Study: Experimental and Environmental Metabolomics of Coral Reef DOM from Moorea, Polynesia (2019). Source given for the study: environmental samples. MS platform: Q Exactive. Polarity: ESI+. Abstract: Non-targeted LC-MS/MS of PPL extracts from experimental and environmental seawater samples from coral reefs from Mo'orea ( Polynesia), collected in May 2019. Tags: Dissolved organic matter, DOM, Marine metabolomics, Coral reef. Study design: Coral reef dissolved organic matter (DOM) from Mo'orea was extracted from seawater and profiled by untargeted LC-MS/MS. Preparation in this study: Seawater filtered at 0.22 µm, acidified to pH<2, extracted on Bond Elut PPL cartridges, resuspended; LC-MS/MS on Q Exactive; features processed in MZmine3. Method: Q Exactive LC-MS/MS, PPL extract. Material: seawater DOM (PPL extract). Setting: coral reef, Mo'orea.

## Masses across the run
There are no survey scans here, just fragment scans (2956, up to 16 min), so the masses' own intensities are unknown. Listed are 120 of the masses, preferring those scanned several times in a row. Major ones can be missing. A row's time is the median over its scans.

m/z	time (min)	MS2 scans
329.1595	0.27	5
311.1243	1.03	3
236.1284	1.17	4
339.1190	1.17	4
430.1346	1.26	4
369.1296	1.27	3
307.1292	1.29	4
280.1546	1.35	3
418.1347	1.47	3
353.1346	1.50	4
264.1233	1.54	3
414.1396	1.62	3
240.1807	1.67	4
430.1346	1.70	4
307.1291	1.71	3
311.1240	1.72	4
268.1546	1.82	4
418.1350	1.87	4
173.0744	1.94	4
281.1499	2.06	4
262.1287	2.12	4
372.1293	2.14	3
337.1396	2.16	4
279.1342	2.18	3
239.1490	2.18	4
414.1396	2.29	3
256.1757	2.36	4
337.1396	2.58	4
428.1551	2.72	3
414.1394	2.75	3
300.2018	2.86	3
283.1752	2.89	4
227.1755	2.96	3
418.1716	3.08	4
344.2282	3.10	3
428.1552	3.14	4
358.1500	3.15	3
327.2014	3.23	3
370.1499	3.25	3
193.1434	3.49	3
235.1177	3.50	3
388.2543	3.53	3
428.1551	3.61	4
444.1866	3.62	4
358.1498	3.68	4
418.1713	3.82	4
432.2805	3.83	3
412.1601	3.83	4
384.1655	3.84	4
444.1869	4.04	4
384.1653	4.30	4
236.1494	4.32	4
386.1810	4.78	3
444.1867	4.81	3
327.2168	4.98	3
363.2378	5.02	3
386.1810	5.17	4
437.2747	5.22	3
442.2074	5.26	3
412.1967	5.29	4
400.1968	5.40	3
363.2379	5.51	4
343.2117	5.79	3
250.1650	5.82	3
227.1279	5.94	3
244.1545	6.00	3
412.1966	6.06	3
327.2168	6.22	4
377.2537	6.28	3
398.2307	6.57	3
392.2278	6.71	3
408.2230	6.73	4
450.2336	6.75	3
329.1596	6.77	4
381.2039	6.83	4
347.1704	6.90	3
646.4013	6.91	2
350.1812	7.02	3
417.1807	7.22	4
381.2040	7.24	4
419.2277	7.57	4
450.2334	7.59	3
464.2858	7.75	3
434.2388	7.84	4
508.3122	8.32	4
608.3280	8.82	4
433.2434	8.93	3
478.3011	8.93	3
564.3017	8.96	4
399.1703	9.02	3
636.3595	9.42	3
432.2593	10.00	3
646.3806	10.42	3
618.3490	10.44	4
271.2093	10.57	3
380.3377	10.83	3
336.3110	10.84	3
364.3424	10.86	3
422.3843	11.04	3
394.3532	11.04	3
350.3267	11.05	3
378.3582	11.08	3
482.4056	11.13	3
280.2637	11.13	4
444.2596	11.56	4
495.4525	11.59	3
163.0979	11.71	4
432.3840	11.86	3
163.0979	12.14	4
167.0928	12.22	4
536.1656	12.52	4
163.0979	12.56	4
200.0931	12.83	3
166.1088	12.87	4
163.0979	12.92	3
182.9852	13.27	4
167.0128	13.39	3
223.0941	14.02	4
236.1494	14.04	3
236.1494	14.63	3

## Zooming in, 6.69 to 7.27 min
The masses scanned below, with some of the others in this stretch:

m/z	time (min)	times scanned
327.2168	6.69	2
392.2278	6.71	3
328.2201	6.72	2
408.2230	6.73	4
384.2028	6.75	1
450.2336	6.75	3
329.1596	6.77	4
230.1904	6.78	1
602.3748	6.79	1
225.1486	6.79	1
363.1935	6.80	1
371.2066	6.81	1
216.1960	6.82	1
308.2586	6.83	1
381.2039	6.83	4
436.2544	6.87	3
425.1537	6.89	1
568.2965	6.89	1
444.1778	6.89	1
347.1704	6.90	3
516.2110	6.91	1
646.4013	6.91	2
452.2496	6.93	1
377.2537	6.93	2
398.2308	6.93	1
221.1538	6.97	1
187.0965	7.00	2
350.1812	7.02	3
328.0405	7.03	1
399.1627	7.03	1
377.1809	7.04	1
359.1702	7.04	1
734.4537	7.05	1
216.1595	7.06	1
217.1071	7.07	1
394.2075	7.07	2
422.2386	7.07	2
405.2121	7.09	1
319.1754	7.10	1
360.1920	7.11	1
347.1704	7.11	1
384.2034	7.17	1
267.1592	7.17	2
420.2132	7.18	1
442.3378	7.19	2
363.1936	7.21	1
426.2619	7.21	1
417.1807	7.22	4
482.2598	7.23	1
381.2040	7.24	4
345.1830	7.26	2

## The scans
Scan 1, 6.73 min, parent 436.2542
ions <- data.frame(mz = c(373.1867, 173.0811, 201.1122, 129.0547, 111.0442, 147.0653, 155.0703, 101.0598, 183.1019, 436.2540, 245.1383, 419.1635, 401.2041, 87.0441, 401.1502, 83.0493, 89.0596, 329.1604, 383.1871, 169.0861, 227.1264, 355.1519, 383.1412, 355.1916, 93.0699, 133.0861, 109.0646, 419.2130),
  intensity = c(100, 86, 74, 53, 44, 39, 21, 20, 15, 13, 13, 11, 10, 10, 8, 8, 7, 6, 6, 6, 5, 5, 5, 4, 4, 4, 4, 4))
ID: Ion C20H38NO9+, likely [M+NH4]+ of C20H34O9; structure open.
Assigned peaks: 436.2540 precursor; 373.1867 C18H29O8+; 245.1383 C12H21O5+; 201.1122 C10H17O4+; 183.1019 C10H15O3+; 173.0811 C8H13O4+; 169.0861 C9H13O3+; 155.0703 C8H11O3+; 147.0653 C6H11O4+; 133.0861 C6H13O3+; 111.0442 C6H7O2+; 109.0646 C7H9O+; 101.0598 C5H9O2+; 93.0699 C7H9+; 89.0596 C4H9O2+; 87.0441 C4H7O2+; 83.0493 C5H7O+

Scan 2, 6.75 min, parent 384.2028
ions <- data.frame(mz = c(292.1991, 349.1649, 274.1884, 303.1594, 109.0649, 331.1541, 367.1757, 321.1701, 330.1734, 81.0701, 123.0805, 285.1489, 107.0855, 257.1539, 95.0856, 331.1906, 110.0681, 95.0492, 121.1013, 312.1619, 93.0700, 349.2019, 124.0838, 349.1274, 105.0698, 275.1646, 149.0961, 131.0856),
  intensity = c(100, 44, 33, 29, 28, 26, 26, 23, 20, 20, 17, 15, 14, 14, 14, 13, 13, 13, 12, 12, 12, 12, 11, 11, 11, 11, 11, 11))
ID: Ion C19H30NO7+, likely [M+NH4]+ of C19H26O7; structure open. This scan alone may not settle the call.
Assigned peaks: 367.1757 C19H27O7+ (loss of NH3); 349.1649 C19H25O6+ (loss of H2O + NH3); 331.1541 C19H23O5+ (loss of 2 H2O + NH3); 321.1701 C18H25O5+ (loss of CH5NO2); 303.1594 C18H23O4+; 285.1489 C18H21O3+; 275.1646 C17H23O3+; 257.1539 C17H21O2+; 149.0961 C10H13O+; 131.0856 C10H11+; 123.0805 C8H11O+; 121.1013 C9H13+; 109.0649 C7H9O+; 107.0855 C8H11+; 105.0698 C8H9+; 95.0856 C7H11+; 95.0492 C6H7O+; 93.0700 C7H9+; 81.0701 C6H9+

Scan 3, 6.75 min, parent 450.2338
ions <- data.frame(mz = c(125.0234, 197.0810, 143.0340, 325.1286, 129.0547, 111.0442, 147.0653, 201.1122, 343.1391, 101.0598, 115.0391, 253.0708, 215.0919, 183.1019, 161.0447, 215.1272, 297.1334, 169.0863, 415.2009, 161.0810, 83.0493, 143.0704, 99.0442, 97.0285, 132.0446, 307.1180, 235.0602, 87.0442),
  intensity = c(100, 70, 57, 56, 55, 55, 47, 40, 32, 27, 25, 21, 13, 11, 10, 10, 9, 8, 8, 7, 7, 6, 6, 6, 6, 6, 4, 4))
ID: Ion C20H36NO10+, likely [M+NH4]+ of C20H32O10; structure open.
Assigned peaks: 235.0602 C12H11O5+; 215.1272 C11H19O4+; 215.0919 C10H15O5+; 201.1122 C10H17O4+; 197.0810 C10H13O4+; 183.1019 C10H15O3+; 169.0863 C9H13O3+; 161.0810 C7H13O4+; 161.0447 C6H9O5+; 147.0653 C6H11O4+; 143.0704 C7H11O3+; 143.0340 C6H7O4+; 125.0234 C6H5O3+; 115.0391 C5H7O3+; 111.0442 C6H7O2+; 101.0598 C5H9O2+; 99.0442 C5H7O2+; 97.0285 C5H5O2+; 87.0442 C4H7O2+; 83.0493 C5H7O+

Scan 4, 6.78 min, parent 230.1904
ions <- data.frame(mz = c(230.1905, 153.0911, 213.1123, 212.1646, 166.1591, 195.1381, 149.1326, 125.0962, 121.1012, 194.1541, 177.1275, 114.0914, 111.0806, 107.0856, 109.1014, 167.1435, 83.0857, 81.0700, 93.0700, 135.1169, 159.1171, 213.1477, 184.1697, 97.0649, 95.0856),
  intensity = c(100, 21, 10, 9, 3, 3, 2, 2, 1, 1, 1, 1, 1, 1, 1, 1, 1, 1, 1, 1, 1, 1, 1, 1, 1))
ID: Small ions: 149.1326 C11H17+, 121.1012 C9H13+.

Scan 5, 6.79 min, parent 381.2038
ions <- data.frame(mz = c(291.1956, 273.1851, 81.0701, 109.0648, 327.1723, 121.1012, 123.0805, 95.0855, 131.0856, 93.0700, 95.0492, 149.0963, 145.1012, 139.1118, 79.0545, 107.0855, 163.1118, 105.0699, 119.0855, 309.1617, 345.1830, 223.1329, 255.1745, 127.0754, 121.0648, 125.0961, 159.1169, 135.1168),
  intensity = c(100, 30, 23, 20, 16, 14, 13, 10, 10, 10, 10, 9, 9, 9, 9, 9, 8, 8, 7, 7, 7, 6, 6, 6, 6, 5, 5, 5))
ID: Ion formula probably C22H30NaO4+. Another ion of the same compound would help confirm this.
Assigned peaks: 291.1956 C18H27O3+ (loss of C4H3NaO); 273.1851 C18H25O2+; 255.1745 C18H23O+; 223.1329 C13H19O3+; 163.1118 C11H15O+; 159.1169 C12H15+; 149.0963 C10H13O+; 145.1012 C11H13+; 139.1118 C9H15O+; 135.1168 C10H15+; 131.0856 C10H11+; 127.0754 C7H11O2+; 125.0961 C8H13O+; 123.0805 C8H11O+; 121.1012 C9H13+; 121.0648 C8H9O+; 119.0855 C9H11+; 109.0648 C7H9O+; 107.0855 C8H11+; 105.0699 C8H9+; 95.0855 C7H11+; 95.0492 C6H7O+; 93.0700 C7H9+; 81.0701 C6H9+; 79.0545 C6H7+

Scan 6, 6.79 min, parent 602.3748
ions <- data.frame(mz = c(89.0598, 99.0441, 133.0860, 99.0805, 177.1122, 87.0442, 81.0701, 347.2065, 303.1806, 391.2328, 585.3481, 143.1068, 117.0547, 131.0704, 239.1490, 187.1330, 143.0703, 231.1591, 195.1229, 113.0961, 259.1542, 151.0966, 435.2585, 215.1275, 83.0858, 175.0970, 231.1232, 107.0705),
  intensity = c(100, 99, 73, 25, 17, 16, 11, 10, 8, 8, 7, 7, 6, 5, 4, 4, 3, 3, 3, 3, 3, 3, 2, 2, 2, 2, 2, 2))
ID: Ion C27H56NO13+, likely [M+NH4]+ of C27H52O13; structure open.
Assigned peaks: 585.3481 C27H53O13+ (loss of NH3); 303.1806 C15H27O6+; 239.1490 C10H23O6+; 177.1122 C8H17O4+; 143.1068 C8H15O2+; 133.0860 C6H13O3+; 131.0704 C6H11O3+; 117.0547 C5H9O3+; 99.0805 C6H11O+; 99.0441 C5H7O2+; 89.0598 C4H9O2+; 87.0442 C4H7O2+; 81.0701 C6H9+

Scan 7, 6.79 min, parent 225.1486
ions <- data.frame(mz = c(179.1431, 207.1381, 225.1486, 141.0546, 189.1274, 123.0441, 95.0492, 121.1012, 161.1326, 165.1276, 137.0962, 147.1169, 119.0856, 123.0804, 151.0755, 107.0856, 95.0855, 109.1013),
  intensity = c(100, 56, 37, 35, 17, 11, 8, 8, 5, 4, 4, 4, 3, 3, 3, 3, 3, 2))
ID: Ion C13H21O3+, likely [M+H]+ of C13H20O3; structure open.
Assigned peaks: 225.1486 precursor; 207.1381 C13H19O2+ (loss of H2O); 189.1274 C13H17O+ (loss of 2 H2O); 179.1431 C12H19O+ (loss of CH2O2); 161.1326 C12H17+ (loss of CH2O2 + H2O); 141.0546 C7H9O3+ (loss of C6H12); 123.0441 C7H7O2+; 121.1012 C9H13+; 95.0492 C6H7O+

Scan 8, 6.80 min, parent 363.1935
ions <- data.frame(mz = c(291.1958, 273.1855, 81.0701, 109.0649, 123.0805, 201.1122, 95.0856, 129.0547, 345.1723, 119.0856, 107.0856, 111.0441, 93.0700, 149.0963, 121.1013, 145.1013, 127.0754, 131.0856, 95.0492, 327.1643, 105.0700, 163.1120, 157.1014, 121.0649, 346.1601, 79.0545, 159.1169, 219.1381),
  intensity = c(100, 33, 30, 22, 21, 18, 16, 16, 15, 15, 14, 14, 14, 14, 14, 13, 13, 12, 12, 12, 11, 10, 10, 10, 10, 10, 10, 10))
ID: Small ions: 163.1120 C11H15O+, 159.1169 C12H15+, 157.1014 C12H13+, 149.0963 C10H13O+, 145.1013 C11H13+, 131.0856 C10H11+, 127.0754 C7H11O2+, 123.0805 C8H11O+, 121.1013 C9H13+, 121.0649 C8H9O+, 119.0856 C9H11+, 111.0441 C6H7O2+, 109.0649 C7H9O+, 107.0856 C8H11+, 105.0700 C8H9+, 95.0856 C7H11+, 95.0492 C6H7O+, 93.0700 C7H9+, 81.0701 C6H9+, 79.0545 C6H7+.

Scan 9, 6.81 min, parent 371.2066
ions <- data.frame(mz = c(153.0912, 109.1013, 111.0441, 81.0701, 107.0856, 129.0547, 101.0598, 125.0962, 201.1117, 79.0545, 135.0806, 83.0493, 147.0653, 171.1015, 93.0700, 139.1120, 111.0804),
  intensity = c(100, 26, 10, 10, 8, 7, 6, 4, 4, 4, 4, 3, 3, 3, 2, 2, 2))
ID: Ion formula C19H31O7+; adduct and structure open.
Assigned peaks: 201.1117 C10H17O4+; 153.0912 C9H13O2+; 125.0962 C8H13O+; 111.0441 C6H7O2+; 109.1013 C8H13+; 107.0856 C8H11+; 101.0598 C5H9O2+; 81.0701 C6H9+

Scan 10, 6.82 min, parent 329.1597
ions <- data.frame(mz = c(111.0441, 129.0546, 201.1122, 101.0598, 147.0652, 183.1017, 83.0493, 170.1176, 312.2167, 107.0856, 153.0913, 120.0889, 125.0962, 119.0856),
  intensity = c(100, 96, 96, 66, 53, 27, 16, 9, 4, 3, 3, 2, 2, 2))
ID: Ion formula C16H25O7+; adduct and structure open.
Assigned peaks: 201.1122 C10H17O4+; 183.1017 C10H15O3+; 147.0652 C6H11O4+; 111.0441 C6H7O2+; 101.0598 C5H9O2+; 83.0493 C5H7O+
Candidates for C16H26O8 [M+H-H2O]+, with the chance of each: 17% 6-[4-(5-carboxypentanoyloxy)butoxy]-6-oxohexanoic acid, O=C(O)CCCCC(=O)OCCCCOC(=O)CCCCC(=O)O; 12% 6-[3-(5-carboxypentanoyloxy)butoxy]-6-oxohexanoic acid, CC(CCOC(=O)CCCCC(=O)O)OC(=O)CCCCC(=O)O; 12% CC(COC(=O)CCCCC(=O)O)COC(=O)CCCCC(=O)O; 59% something else

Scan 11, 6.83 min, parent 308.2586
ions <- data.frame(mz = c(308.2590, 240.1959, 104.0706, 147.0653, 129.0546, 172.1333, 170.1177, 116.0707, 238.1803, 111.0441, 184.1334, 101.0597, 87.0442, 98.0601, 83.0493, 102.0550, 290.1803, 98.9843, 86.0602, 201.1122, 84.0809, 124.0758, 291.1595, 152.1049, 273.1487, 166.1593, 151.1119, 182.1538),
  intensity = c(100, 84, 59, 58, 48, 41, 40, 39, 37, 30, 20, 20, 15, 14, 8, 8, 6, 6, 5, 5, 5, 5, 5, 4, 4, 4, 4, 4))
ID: Ion formula C19H34NO2+; adduct and structure open. This scan alone may not settle the call.
Assigned peaks: 308.2590 precursor; 240.1959 C14H26NO2+ (loss of C5H8); 238.1803 C14H24NO2+ (loss of C5H10); 184.1334 C10H18NO2+; 182.1538 C11H20NO+; 172.1333 C9H18NO2+; 170.1177 C9H16NO2+; 166.1593 C11H20N+; 151.1119 C10H15O+; 124.0758 C7H10NO+; 116.0707 C5H10NO2+; 111.0441 C6H7O2+; 104.0706 C4H10NO2+; 102.0550 C4H8NO2+; 101.0597 C5H9O2+; 98.0601 C5H8NO+; 87.0442 C4H7O2+; 86.0602 C4H8NO+; 84.0809 C5H10N+; 83.0493 C5H7O+

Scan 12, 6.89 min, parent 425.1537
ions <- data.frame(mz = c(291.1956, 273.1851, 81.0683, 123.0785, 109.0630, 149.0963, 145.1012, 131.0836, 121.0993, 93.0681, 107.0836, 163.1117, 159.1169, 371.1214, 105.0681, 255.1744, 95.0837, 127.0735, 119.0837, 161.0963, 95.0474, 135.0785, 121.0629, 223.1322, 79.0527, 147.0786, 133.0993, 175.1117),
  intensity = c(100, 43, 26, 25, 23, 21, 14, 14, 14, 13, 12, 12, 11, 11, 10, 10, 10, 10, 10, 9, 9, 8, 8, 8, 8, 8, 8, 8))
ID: Losses from the precursor: 3 H2O to 371.1214. Small ions: 163.1117 C11H15O+, 159.1169 C12H15+, 149.0963 C10H13O+, 145.1012 C11H13+.

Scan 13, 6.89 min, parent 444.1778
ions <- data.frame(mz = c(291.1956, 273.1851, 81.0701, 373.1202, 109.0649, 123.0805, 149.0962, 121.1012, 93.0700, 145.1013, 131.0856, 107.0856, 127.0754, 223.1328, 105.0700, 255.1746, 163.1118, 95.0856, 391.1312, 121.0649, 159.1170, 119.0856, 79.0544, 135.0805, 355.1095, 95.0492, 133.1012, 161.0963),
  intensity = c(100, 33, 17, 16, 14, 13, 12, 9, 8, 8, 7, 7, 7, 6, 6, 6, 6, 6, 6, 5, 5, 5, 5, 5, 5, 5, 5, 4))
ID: Small ions: 163.1118 C11H15O+, 159.1170 C12H15+, 149.0962 C10H13O+, 145.1013 C11H13+, 131.0856 C10H11+, 127.0754 C7H11O2+, 123.0805 C8H11O+, 121.1012 C9H13+, 121.0649 C8H9O+, 119.0856 C9H11+, 109.0649 C7H9O+, 107.0856 C8H11+, 105.0700 C8H9+, 95.0856 C7H11+, 93.0700 C7H9+, 81.0701 C6H9+, 79.0544 C6H7+. Tentative formulas, best first: C20H31NO8P+ 0.19; C21H31ClNO7+ 0.08.

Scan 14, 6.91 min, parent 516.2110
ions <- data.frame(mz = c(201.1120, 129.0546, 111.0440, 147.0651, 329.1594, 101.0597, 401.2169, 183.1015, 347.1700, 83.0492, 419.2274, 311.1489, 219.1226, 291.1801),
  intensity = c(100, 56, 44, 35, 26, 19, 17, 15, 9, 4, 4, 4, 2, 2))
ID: Ion C20H38NO12S+, likely [M+NH4]+ of C20H34O12S; structure open.
Assigned peaks: 419.2274 C20H35O9+ (loss of H3NO3S); 347.1700 C16H27O8+; 329.1594 C16H25O7+; 201.1120 C10H17O4+; 183.1015 C10H15O3+; 147.0651 C6H11O4+; 111.0440 C6H7O2+; 101.0597 C5H9O2+; 83.0492 C5H7O+

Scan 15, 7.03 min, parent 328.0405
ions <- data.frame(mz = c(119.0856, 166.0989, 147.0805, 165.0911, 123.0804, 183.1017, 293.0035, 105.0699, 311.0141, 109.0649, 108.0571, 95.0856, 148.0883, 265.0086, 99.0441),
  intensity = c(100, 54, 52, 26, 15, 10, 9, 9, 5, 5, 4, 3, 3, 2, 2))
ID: Small ions: 123.0804 C8H11O+, 119.0856 C9H11+, 105.0699 C8H9+. Tentative formulas, best first: C14H15ClNO4S+ 0.42.

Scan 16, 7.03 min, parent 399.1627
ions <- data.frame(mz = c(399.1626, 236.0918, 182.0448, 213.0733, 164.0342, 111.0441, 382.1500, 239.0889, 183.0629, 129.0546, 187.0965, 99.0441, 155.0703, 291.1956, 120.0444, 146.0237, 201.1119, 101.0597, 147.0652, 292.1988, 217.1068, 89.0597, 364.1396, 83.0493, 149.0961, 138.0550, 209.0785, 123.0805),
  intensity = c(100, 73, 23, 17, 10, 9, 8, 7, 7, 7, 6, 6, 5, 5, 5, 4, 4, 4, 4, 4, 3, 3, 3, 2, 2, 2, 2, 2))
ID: Ion C17H28NaO9+, likely [M+Na]+ of C17H28O9; structure open.

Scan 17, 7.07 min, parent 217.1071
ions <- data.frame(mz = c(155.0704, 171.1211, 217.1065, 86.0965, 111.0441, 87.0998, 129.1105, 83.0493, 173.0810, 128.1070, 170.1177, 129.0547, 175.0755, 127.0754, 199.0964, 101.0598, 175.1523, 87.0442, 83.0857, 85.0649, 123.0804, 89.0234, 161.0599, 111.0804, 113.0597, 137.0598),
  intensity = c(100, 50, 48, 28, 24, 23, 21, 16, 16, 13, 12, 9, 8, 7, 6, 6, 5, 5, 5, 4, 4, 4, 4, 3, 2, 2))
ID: Small ions: 173.0810 C8H13O4+, 155.0704 C8H11O3+, 127.0754 C7H11O2+, 111.0441 C6H7O2+, 101.0598 C5H9O2+, 87.0442 C4H7O2+, 86.0965 C5H12N+, 83.0493 C5H7O+. Commonly read as 86.0965 (leucine or isoleucine immonium), though other structures fit.

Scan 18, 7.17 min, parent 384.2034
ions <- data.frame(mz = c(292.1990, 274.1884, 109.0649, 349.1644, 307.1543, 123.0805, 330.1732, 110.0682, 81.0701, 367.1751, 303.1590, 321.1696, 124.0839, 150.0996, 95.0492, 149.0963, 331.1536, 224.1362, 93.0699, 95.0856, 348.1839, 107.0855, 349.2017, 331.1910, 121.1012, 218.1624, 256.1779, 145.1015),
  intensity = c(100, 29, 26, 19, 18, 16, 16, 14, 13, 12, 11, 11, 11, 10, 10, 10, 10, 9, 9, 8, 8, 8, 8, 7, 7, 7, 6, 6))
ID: Small ions: 149.0963 C10H13O+, 145.1015 C11H13+, 123.0805 C8H11O+, 121.1012 C9H13+, 109.0649 C7H9O+, 107.0855 C8H11+, 95.0856 C7H11+, 95.0492 C6H7O+, 93.0699 C7H9+, 81.0701 C6H9+.

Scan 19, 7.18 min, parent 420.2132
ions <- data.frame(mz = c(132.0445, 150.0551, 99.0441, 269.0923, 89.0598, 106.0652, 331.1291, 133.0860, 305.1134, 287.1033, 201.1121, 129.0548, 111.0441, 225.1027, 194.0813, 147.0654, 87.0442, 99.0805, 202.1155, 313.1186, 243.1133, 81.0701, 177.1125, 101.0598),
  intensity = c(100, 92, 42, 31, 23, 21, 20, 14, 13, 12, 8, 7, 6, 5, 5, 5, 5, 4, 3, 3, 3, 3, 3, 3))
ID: Small ions: 133.0860 C6H13O3+, 111.0441 C6H7O2+, 106.0652 C7H8N+, 99.0441 C5H7O2+, 89.0598 C4H9O2+. Commonly read as 89.0598 (polyethylene glycol unit), though other structures fit. Tentative formulas, best first: C21H30N3O6+ 0.42.

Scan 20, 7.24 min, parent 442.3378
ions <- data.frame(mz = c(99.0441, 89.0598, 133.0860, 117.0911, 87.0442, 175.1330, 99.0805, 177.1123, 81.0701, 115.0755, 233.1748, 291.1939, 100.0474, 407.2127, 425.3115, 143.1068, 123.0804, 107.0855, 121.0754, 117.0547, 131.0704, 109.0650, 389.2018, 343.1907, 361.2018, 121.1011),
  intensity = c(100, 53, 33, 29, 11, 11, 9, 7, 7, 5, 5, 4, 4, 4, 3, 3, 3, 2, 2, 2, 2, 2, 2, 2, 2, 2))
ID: Tentatively PPG (7), CC(O)COC(C)COC(C)COC(C)COC(C)COC(C)COC(C)CO or a related isomer (C21H44O8, [M+NH4]+).
Assigned peaks: 233.1748 C12H25O4+; 177.1123 C8H17O4+; 175.1330 C9H19O3+; 133.0860 C6H13O3+; 117.0911 C6H13O2+; 115.0755 C6H11O2+; 99.0805 C6H11O+; 99.0441 C5H7O2+; 89.0598 C4H9O2+; 87.0442 C4H7O2+; 81.0701 C6H9+

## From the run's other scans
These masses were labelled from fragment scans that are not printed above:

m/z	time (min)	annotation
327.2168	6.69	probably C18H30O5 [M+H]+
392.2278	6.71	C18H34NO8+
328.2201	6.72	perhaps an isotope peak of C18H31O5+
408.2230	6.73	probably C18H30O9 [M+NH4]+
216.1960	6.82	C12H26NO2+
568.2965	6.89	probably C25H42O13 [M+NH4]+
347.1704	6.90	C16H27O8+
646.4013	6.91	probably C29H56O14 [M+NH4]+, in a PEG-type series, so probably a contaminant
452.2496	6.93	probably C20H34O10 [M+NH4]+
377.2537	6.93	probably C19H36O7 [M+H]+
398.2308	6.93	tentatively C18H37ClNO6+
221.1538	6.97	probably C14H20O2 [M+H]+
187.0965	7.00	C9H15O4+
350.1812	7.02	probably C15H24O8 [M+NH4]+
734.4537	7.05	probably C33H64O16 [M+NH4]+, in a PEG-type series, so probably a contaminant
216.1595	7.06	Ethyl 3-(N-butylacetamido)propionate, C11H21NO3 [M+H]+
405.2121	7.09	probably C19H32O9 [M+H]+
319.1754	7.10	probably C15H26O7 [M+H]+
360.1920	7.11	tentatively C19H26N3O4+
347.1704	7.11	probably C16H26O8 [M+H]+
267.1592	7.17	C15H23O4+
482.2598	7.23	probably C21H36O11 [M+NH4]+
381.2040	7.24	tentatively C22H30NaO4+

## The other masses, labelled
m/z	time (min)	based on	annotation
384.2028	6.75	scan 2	probably C19H26O7 [M+NH4]+
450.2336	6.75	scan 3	probably C20H32O10 [M+NH4]+
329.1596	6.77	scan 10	C16H25O7+
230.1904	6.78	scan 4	unknown
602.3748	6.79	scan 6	probably C27H52O13 [M+NH4]+, in a PEG-type series, so probably a contaminant
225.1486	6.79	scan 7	probably C13H20O3 [M+H]+
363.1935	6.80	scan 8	unknown
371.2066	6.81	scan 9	C19H31O7+
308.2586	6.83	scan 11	probably C19H34NO2+
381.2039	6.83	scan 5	tentatively C22H30NaO4+
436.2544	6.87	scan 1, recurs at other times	probably C20H34O9 [M+NH4]+ (perhaps background, or a peak's tail)
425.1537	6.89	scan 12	unknown
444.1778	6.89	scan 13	unknown
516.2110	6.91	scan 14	probably C20H34O12S [M+NH4]+
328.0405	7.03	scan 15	unknown
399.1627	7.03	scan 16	probably C17H28O9 [M+Na]+
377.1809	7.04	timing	probably [M+H]+ of the molecule that gives 399.1627 (C17H28O9)
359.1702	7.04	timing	probably [M+H-H2O]+ of the molecule that gives 399.1627 (C17H28O9)
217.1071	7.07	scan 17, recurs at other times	unknown (perhaps background, or a peak's tail)
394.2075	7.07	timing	probably [M+NH4]+ of the molecule that gives 399.1627 (C17H28O9)
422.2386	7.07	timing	probably [M+NH4]+ of the molecule that gives 405.2121 (C19H32O9)
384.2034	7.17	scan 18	unknown
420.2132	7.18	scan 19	unknown
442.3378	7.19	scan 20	tentatively PPG (7) or an isomer, C21H44O8 [M+NH4]+, usually a lab contaminant
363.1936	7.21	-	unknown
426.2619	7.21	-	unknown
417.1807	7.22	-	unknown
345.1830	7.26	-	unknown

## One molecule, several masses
- At 7.03 min, 4 masses probably come from one molecule, C17H28O9: 399.1627 [M+Na]+, 377.1809 [M+H]+, 394.2075 [M+NH4]+ and 359.1702 [M+H-H2O]+.
- At 7.09 min, 2 masses probably come from one molecule, C19H32O9: 405.2121 [M+H]+ and 422.2386 [M+NH4]+.